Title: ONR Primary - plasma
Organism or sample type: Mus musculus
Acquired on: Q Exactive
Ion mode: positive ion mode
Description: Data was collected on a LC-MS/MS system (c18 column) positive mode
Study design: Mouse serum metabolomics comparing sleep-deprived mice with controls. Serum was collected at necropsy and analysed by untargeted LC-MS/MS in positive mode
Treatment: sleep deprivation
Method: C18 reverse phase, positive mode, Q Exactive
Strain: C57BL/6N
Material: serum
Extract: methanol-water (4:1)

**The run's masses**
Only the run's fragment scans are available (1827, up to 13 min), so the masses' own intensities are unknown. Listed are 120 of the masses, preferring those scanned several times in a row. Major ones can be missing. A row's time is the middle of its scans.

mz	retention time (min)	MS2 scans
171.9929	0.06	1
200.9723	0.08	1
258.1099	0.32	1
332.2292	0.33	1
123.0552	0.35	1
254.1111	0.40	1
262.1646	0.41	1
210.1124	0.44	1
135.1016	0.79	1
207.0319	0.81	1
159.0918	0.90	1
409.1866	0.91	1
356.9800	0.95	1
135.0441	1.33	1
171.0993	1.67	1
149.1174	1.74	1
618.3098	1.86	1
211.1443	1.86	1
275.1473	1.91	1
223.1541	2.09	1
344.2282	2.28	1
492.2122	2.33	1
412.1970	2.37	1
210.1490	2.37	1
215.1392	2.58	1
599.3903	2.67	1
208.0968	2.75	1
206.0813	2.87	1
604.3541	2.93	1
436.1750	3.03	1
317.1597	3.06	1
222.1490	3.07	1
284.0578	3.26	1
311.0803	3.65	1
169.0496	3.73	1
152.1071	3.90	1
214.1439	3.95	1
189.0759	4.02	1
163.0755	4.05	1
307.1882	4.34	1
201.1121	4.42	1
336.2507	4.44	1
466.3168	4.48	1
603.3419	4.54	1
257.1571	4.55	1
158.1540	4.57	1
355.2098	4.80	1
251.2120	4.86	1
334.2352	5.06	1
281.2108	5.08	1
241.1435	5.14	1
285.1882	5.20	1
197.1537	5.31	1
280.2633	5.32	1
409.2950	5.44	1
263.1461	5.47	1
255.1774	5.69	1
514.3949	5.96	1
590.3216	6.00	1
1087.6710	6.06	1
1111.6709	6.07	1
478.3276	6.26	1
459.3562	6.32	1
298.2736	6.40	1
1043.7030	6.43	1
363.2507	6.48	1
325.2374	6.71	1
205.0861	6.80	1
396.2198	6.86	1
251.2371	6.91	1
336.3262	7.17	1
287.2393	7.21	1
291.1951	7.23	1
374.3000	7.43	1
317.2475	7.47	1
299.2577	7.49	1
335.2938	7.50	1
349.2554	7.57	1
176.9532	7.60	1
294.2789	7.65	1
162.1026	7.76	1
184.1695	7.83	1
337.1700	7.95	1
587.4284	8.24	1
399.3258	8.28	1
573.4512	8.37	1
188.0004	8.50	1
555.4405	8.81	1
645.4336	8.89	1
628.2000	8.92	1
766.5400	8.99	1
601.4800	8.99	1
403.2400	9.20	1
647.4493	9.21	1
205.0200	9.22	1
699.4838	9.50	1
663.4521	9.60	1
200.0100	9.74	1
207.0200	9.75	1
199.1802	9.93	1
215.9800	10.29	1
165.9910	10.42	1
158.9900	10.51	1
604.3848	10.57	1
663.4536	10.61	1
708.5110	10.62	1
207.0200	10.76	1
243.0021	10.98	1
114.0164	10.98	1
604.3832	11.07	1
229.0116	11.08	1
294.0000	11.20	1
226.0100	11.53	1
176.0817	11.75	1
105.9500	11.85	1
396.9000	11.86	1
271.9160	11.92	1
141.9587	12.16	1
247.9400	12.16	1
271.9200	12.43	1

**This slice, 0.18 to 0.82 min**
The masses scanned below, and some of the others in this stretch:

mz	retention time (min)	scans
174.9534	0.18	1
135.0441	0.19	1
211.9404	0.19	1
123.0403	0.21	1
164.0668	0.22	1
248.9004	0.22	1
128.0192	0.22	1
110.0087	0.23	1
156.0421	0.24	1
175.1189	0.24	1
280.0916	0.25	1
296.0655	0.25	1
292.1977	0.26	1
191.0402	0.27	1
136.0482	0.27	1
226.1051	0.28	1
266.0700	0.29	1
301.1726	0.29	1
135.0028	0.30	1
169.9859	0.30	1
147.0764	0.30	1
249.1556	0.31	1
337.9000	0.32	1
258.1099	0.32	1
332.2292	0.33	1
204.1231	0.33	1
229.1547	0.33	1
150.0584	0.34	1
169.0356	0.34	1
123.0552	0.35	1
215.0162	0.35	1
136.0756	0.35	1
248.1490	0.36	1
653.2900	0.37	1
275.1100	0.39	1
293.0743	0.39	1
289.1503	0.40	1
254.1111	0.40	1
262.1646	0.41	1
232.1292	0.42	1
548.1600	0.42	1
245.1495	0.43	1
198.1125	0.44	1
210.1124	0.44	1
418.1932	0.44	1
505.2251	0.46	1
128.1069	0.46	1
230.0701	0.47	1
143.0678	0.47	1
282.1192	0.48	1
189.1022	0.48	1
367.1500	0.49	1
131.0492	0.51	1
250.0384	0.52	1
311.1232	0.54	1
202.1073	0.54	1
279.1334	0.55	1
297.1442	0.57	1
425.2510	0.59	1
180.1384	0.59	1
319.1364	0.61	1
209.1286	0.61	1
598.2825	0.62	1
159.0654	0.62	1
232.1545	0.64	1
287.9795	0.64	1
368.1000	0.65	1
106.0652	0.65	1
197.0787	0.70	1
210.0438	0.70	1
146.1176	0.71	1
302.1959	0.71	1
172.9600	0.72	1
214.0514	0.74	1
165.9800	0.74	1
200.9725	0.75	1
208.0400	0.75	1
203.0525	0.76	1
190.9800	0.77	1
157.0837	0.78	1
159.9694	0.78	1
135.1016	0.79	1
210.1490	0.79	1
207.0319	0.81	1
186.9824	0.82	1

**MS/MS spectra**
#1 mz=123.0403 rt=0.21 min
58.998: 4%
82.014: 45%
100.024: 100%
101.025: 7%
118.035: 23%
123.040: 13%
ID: Reads as magnesium adduct ion (MgC4H7N2O+). Estimated probability 0.89.

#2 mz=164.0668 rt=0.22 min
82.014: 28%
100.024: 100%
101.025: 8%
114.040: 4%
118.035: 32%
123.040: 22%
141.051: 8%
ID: Reads as magnesium adduct ion (MgC6H10N3O+). Estimated probability 0.87.

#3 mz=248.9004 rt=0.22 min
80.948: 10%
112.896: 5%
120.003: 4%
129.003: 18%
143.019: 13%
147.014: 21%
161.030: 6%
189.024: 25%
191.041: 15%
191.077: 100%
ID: Likely inorganic or metal-containing ion. This scan alone may not settle the call. Estimated probability 0.78.

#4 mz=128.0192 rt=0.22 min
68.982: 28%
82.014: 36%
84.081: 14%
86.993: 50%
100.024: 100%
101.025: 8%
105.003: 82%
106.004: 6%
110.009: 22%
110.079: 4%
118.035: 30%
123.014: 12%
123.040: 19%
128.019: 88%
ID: Reads as magnesium adduct ion (MgC3H6NO3+). Estimated probability 0.73.

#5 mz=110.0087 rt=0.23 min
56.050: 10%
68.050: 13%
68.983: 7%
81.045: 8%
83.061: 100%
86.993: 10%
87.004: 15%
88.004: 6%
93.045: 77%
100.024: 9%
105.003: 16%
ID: Reads as magnesium adduct ion (MgC3H4NO2+). This scan alone may not settle the call. Estimated probability 0.78.

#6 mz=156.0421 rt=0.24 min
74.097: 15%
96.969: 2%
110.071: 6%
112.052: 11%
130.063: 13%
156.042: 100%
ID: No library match. No formula scored well. Precursor loses CO2 to 112.052, C3H9N to 96.969.

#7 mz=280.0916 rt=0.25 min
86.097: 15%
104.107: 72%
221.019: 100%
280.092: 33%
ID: [M+Na]+ of C8H20NO6P: Glycero-3-phosphocholine, C[N+](C)(C)CCOP(=O)([O-])OCC(O)CO. Estimated probability 0.98.
Peak formulas, by exact mass: 86.097: C5H12N+ | 104.107: C5H14NO+ choline | 221.019: C5H11NaO6P+ (*CCOP(=O)([O-])OCC(O)CO) | 280.092: precursor
Candidates for C8H20NO6P [M+Na]+, with the chance of each: Glycero-3-phosphocholine, C[N+](C)(C)CCOP(=O)([O-])OCC(O)CO 0.98 | not listed 0.02

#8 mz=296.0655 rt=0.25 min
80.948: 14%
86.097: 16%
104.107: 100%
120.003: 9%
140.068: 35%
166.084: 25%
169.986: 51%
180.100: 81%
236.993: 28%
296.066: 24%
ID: Comes out with scan 7, and together they fit one molecule, C8H20NO6P, as [M+Na]+ there and [M+K]+ here. That would make the ion C8H20KNO6P+.

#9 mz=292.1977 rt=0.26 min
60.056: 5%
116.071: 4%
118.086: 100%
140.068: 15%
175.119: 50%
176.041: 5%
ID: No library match. No formula scored well. Fragments with one fitting formula: 118.086 C5H12NO2+.

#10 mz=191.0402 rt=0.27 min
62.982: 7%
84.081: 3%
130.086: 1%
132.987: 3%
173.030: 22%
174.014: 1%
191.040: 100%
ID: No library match. No formula scored well. Precursor loses H2O to 173.030.

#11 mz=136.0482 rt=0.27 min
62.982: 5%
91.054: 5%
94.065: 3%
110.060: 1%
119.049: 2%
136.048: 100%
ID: Tentative composition C4H7N3NaO+. This ion alone may not settle the call.

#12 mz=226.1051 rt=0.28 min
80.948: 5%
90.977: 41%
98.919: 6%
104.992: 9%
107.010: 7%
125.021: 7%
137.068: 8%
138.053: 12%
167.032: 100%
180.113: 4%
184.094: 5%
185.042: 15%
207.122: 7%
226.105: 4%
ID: Tentatively Acetylcarnitine, CC(=O)OC(CC(=O)O)C[N+](C)(C)C or a related isomer (C9H17NO4, [M+Na]+). Estimated probability 0.59.
Peak formulas, by exact mass: 107.010: C4H4NaO2+ | 125.021: C4H6NaO3+ | 138.053: C5H9NNaO2+ | 167.032: C6H8NaO4+ | 184.094: C7H15NNaO3+ | 226.105: precursor
Candidates, with the chance of each: Acetylcarnitine, CC(=O)OC(CC(=O)O)C[N+](C)(C)C as [M+Na]+ 0.46 | (2-acetyloxy-1-carboxypropyl)-trimethylazanium, CC(=O)OC(C)C(C(=O)[O-])[N+](C)(C)C as [M+Na]+ 0.04 | not listed 0.50

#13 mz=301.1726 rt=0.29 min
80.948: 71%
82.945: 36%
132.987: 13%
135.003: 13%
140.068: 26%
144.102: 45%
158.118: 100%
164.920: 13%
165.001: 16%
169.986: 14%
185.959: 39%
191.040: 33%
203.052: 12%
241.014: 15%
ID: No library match. No formula scored well. Fragments with one fitting formula: 158.118 C8H16NO2+, 144.102 C7H14NO2+.

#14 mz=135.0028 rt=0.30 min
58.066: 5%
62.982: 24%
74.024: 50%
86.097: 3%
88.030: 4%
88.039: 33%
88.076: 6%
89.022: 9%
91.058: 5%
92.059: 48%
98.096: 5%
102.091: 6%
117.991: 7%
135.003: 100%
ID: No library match. No formula scored well.

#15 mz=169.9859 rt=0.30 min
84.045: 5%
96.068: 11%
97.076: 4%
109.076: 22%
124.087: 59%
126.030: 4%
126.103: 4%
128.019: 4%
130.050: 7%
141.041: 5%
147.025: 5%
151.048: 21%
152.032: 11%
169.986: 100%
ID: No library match. No formula scored well.

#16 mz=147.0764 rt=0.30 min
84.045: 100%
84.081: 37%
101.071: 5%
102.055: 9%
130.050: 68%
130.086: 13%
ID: C5H10N2O3, seen as [M+H]+. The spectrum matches Glutamine, NC(=O)CCC(N)C(=O)O (MSI level 2).
Peak formulas, by exact mass: 84.045: C4H6NO+ | 101.071: C4H9N2O+ | 102.055: C4H8NO2+ | 130.050: C5H8NO3+

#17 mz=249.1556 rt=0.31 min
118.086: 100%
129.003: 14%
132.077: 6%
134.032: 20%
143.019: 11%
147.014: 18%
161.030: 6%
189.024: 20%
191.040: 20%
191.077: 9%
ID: Tentative composition C9H21N4O4+. This ion alone may not settle the call. Estimated probability 0.86.
Peak formulas, by exact mass: 118.086: C5H12NO2+ | 132.077: C4H10N3O2+ | 191.077: C5H11N4O4+

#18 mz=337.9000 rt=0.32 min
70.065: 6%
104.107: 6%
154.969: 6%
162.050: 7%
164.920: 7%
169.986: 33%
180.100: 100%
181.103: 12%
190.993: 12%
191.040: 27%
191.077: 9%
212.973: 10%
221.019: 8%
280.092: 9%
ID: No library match. No formula scored well. Fragments with one fitting formula: 104.107 C5H14NO+, 70.065 C4H8N+.

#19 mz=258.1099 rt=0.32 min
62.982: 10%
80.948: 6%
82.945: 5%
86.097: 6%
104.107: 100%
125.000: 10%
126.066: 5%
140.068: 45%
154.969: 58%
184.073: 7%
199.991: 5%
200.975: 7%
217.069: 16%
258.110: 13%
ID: Comes out with scan 7, and the two masses fit one molecule, C8H20NO6P, as [M+Na]+ there and [M+H]+ here. The ion is then C8H21NO6P+.

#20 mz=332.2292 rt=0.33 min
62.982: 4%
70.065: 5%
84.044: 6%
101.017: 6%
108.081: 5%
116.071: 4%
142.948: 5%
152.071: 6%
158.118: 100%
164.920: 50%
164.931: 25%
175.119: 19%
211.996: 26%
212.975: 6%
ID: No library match. No formula scored well. Fragments with one fitting formula: 158.118 C8H16NO2+, 152.071 C8H10NO2+, 84.044 C4H6NO+, 70.065 C4H8N+.

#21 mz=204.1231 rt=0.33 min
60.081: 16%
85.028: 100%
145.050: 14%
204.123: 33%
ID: Comes out with scan 12, and together they fit one molecule, C9H17NO4, as [M+Na]+ there and [M+H]+ here. So this ion is probably C9H18NO4+.
Peak formulas, by exact mass: 60.081: C3H10N+ | 85.028: C4H5O2+ | 145.050: C6H9O4+ | 204.123: precursor

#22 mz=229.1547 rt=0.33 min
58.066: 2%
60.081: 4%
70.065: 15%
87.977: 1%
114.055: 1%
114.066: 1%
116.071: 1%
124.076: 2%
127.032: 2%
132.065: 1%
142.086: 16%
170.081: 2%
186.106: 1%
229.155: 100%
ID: The ion is C11H21N2O3+. Estimated probability 0.99.
Peak formulas, by exact mass: 58.066: C3H8N+ | 60.081: C3H10N+ | 70.065: C4H8N+ | 114.055: C5H8NO2+ | 116.071: C5H10NO2+ | 124.076: C7H10NO+ | 132.065: C5H10NO3+ | 142.086: C7H12NO2+ | 170.081: C8H12NO3+ | 229.155: precursor

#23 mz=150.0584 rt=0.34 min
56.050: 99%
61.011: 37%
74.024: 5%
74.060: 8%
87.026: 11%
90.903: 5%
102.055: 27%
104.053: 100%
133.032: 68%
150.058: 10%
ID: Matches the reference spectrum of Methionine. Formula C5H11NO2S, ion [M+H]+, structure CSCCC(N)C(=O)O.
Peak formulas, by exact mass: 56.050: C3H6N+ | 61.011: C2H5S+ | 74.024: C2H4NO2+ | 74.060: C3H8NO+ | 87.026: C4H7S+ | 102.055: C4H8NO2+ | 104.053: C4H10NS+ | 133.032: C5H9O2S+ | 150.058: precursor

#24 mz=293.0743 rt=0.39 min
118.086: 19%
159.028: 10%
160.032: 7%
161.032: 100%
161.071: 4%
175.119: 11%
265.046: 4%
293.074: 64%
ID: Tentative composition C11H14N2NaO6+. Estimated probability 0.56.
Peak formulas, by exact mass: 118.086: C5H12NO2+ | 161.032: C6H6N2NaO2+ | 161.071: C9H9N2O+ | 293.074: precursor

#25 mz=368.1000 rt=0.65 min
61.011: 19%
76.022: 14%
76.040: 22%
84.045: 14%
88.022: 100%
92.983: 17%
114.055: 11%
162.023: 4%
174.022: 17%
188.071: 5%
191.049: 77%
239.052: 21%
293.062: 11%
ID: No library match. No formula scored well. Fragments with one fitting formula: 114.055 C5H8NO2+, 84.045 C4H6NO+, 76.040 C2H6NO2+.

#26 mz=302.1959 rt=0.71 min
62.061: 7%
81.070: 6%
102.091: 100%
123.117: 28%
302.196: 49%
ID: Tentatively CC1(C)CC(OC(=O)CCC(=O)O)CC(C)(C)N1CCO (C15H27NO5, [M+H]+). Estimated probability 0.66.
Peak formulas, by exact mass: 62.061: C2H8NO+ | 81.070: C6H9+ | 102.091: C5H12NO+ | 123.117: C9H15+ | 302.196: precursor
Candidates for C15H27NO5 [M+H]+, with the chance of each: CC1(C)CC(OC(=O)CCC(=O)O)CC(C)(C)N1CCO 0.66 | CC1(C)CC(O)CC(C)(C)N1CCOC(=O)CCC(=O)O 0.05 | CCON1C(C)(C)CC(OC(=O)CCC(=O)O)CC1(C)C 0.04 | CC(O)N1C(C)(C)CC(OC(=O)CCC(=O)O)CC1(C)C 0.03 | not listed 0.22

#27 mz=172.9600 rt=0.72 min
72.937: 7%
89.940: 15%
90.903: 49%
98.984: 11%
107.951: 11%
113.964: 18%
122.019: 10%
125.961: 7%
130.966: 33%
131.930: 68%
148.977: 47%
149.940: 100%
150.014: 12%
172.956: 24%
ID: Likely inorganic or metal-containing ion. Estimated probability 0.80.

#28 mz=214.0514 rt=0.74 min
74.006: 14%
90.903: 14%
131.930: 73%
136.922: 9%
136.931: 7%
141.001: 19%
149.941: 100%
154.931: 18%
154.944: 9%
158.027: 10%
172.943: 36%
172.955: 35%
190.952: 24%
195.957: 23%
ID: Likely metal adduct ion. Estimated probability 0.78.

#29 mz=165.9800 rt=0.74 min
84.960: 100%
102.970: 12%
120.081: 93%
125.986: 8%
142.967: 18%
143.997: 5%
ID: Likely inorganic or metal-containing ion. Estimated probability 0.80.

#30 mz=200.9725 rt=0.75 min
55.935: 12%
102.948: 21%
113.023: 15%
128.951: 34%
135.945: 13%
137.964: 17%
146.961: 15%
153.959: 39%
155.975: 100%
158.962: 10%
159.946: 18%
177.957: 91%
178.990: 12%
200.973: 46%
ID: Likely inorganic or metal-containing ion. Estimated probability 0.80.

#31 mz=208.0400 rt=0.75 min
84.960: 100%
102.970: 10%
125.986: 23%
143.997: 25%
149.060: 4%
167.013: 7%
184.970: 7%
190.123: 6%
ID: Likely inorganic or metal-containing ion. Estimated probability 0.80.

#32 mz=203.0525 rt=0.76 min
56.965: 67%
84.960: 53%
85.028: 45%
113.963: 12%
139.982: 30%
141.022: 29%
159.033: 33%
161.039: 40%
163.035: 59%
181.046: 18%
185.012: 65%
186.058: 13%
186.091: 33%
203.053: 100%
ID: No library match. No formula scored well.

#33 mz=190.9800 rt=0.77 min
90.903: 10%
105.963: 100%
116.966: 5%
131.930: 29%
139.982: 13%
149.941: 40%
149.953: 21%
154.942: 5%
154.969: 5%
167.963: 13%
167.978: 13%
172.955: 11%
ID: Likely inorganic or metal-containing ion. Estimated probability 0.80.

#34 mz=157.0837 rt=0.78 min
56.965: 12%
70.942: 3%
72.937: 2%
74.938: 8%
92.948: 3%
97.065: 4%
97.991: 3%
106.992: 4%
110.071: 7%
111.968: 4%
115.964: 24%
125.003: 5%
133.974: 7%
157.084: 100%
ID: The ion is C6H14NaO3+. This ion alone may not settle the call.

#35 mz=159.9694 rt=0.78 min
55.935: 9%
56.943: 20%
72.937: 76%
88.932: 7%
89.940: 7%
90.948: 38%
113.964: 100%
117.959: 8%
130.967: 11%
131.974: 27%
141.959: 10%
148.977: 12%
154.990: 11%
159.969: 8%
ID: Likely inorganic or metal-containing ion. Estimated probability 0.80.

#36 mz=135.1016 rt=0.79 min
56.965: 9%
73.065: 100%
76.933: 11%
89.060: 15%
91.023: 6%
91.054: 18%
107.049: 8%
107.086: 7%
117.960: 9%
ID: [M+H]+ of C6H14O3, probably 2-(2-Ethoxyethoxy)ethanol, CCOCCOCCO. Estimated probability 0.79.
Peak formulas, by exact mass: 73.065: C4H9O+ (*CCOCC) | 89.060: C4H9O2+
Candidates for C6H14O3 [M+H]+, with the chance of each: 2-(2-Ethoxyethoxy)ethanol, CCOCCOCCO 0.79 | not listed 0.21

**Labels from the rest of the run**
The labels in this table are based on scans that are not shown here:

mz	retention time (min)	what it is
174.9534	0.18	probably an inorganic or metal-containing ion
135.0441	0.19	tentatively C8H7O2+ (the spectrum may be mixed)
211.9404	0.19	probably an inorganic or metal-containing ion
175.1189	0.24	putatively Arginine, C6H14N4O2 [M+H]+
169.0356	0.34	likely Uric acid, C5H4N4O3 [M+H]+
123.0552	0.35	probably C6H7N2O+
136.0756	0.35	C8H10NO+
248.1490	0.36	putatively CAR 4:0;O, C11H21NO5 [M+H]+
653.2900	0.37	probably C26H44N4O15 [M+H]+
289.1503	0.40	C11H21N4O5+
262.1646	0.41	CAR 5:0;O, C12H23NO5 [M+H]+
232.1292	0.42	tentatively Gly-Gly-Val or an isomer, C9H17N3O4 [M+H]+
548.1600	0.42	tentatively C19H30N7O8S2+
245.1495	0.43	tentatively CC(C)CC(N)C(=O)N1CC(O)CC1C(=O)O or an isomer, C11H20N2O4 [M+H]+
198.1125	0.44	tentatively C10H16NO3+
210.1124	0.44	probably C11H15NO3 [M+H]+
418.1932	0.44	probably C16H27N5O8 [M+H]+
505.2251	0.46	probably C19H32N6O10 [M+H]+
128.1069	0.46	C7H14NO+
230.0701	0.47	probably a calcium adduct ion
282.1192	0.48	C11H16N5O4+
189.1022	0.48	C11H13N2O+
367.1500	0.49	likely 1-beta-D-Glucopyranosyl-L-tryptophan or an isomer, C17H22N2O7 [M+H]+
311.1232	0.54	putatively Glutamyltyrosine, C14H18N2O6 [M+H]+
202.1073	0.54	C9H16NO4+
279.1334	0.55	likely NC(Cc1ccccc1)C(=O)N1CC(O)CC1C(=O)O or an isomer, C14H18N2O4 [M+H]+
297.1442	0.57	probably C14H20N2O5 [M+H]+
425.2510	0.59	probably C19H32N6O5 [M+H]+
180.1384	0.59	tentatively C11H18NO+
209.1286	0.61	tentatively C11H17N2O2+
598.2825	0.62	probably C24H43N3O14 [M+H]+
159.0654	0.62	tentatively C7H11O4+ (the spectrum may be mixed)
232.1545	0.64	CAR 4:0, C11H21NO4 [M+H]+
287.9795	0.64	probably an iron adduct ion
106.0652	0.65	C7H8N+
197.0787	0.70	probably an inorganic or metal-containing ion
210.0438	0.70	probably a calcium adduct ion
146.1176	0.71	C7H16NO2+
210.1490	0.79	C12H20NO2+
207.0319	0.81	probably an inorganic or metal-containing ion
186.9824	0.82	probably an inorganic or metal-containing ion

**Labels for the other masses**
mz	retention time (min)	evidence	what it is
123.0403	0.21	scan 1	probably a magnesium adduct ion
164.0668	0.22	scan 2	probably a magnesium adduct ion
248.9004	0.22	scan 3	probably an inorganic or metal-containing ion
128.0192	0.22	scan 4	probably a magnesium adduct ion
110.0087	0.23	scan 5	probably a magnesium adduct ion
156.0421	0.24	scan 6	unknown
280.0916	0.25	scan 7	Glycero-3-phosphocholine, C8H20NO6P [M+Na]+
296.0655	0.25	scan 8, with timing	probably [M+K]+ of the molecule that gives 280.0916 (Glycero-3-phosphocholine)
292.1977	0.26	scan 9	unknown
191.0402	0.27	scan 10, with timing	probably [M+2Na-H]+ of the molecule that gives 147.0764 (putatively Glutamine)
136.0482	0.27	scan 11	tentatively C4H7N3NaO+
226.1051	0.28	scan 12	tentatively Acetylcarnitine or an isomer, C9H17NO4 [M+Na]+
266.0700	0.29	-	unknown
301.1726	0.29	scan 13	unknown
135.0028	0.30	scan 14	unknown
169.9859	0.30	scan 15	unknown
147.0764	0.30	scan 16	putatively Glutamine, C5H10N2O3 [M+H]+
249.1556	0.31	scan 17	tentatively C9H21N4O4+
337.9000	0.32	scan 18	unknown
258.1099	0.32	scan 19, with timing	probably [M+H]+ of the molecule that gives 280.0916 (Glycero-3-phosphocholine)
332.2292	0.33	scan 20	unknown
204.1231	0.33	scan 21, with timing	probably [M+H]+ of the molecule that gives 226.1051 (tentatively Acetylcarnitine or an isomer)
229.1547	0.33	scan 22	C11H21N2O3+
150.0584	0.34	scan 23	putatively Methionine, C5H11NO2S [M+H]+
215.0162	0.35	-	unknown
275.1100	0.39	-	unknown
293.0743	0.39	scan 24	tentatively C11H14N2NaO6+
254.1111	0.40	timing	probably [M+Na]+ of the molecule that gives 232.1292 (tentatively Gly-Gly-Val or an isomer)
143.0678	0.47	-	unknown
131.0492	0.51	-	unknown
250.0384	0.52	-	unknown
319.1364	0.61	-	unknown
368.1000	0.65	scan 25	unknown
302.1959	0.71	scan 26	tentatively CC1(C)CC(OC(=O)CCC(=O)O)CC(C)(C)N1CCO, C15H27NO5 [M+H]+, usually a lab contaminant
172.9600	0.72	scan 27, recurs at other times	probably an inorganic or metal-containing ion (perhaps background, or a peak's tail)
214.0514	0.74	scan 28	probably a metal adduct ion
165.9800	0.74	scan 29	probably an inorganic or metal-containing ion
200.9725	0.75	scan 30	probably an inorganic or metal-containing ion
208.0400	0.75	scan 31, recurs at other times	probably an inorganic or metal-containing ion (perhaps background, or a peak's tail)
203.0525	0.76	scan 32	unknown
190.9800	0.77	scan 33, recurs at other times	probably an inorganic or metal-containing ion (perhaps background, or a peak's tail)
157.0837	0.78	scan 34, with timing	probably [M+Na]+ of the molecule that gives 135.1016 (likely 2-(2-Ethoxyethoxy)ethanol), usually a lab contaminant
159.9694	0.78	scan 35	probably an inorganic or metal-containing ion
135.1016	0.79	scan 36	likely 2-(2-Ethoxyethoxy)ethanol, C6H14O3 [M+H]+, usually a lab contaminant

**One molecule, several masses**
- At 0.25 min, 3 masses probably come from one molecule, Glycero-3-phosphocholine (C8H20NO6P): 280.0916 [M+Na]+, 258.1099 [M+H]+ and 296.0655 [M+K]+.
- At 0.28 min, 2 masses probably come from one molecule, tentatively Acetylcarnitine or an isomer (C9H17NO4): 226.1051 [M+Na]+ and 204.1231 [M+H]+.
- At 0.30 min, 2 masses probably come from one molecule, putatively Glutamine (C5H10N2O3): 147.0764 [M+H]+ and 191.0402 [M+2Na-H]+.
- At 0.42 min, 2 masses probably come from one molecule, tentatively Gly-Gly-Val or an isomer (C9H17N3O4): 232.1292 [M+H]+ and 254.1111 [M+Na]+.
- At 0.79 min, 2 masses probably come from one molecule, likely 2-(2-Ethoxyethoxy)ethanol (C6H14O3), usually a lab contaminant: 135.1016 [M+H]+ and 157.0837 [M+Na]+.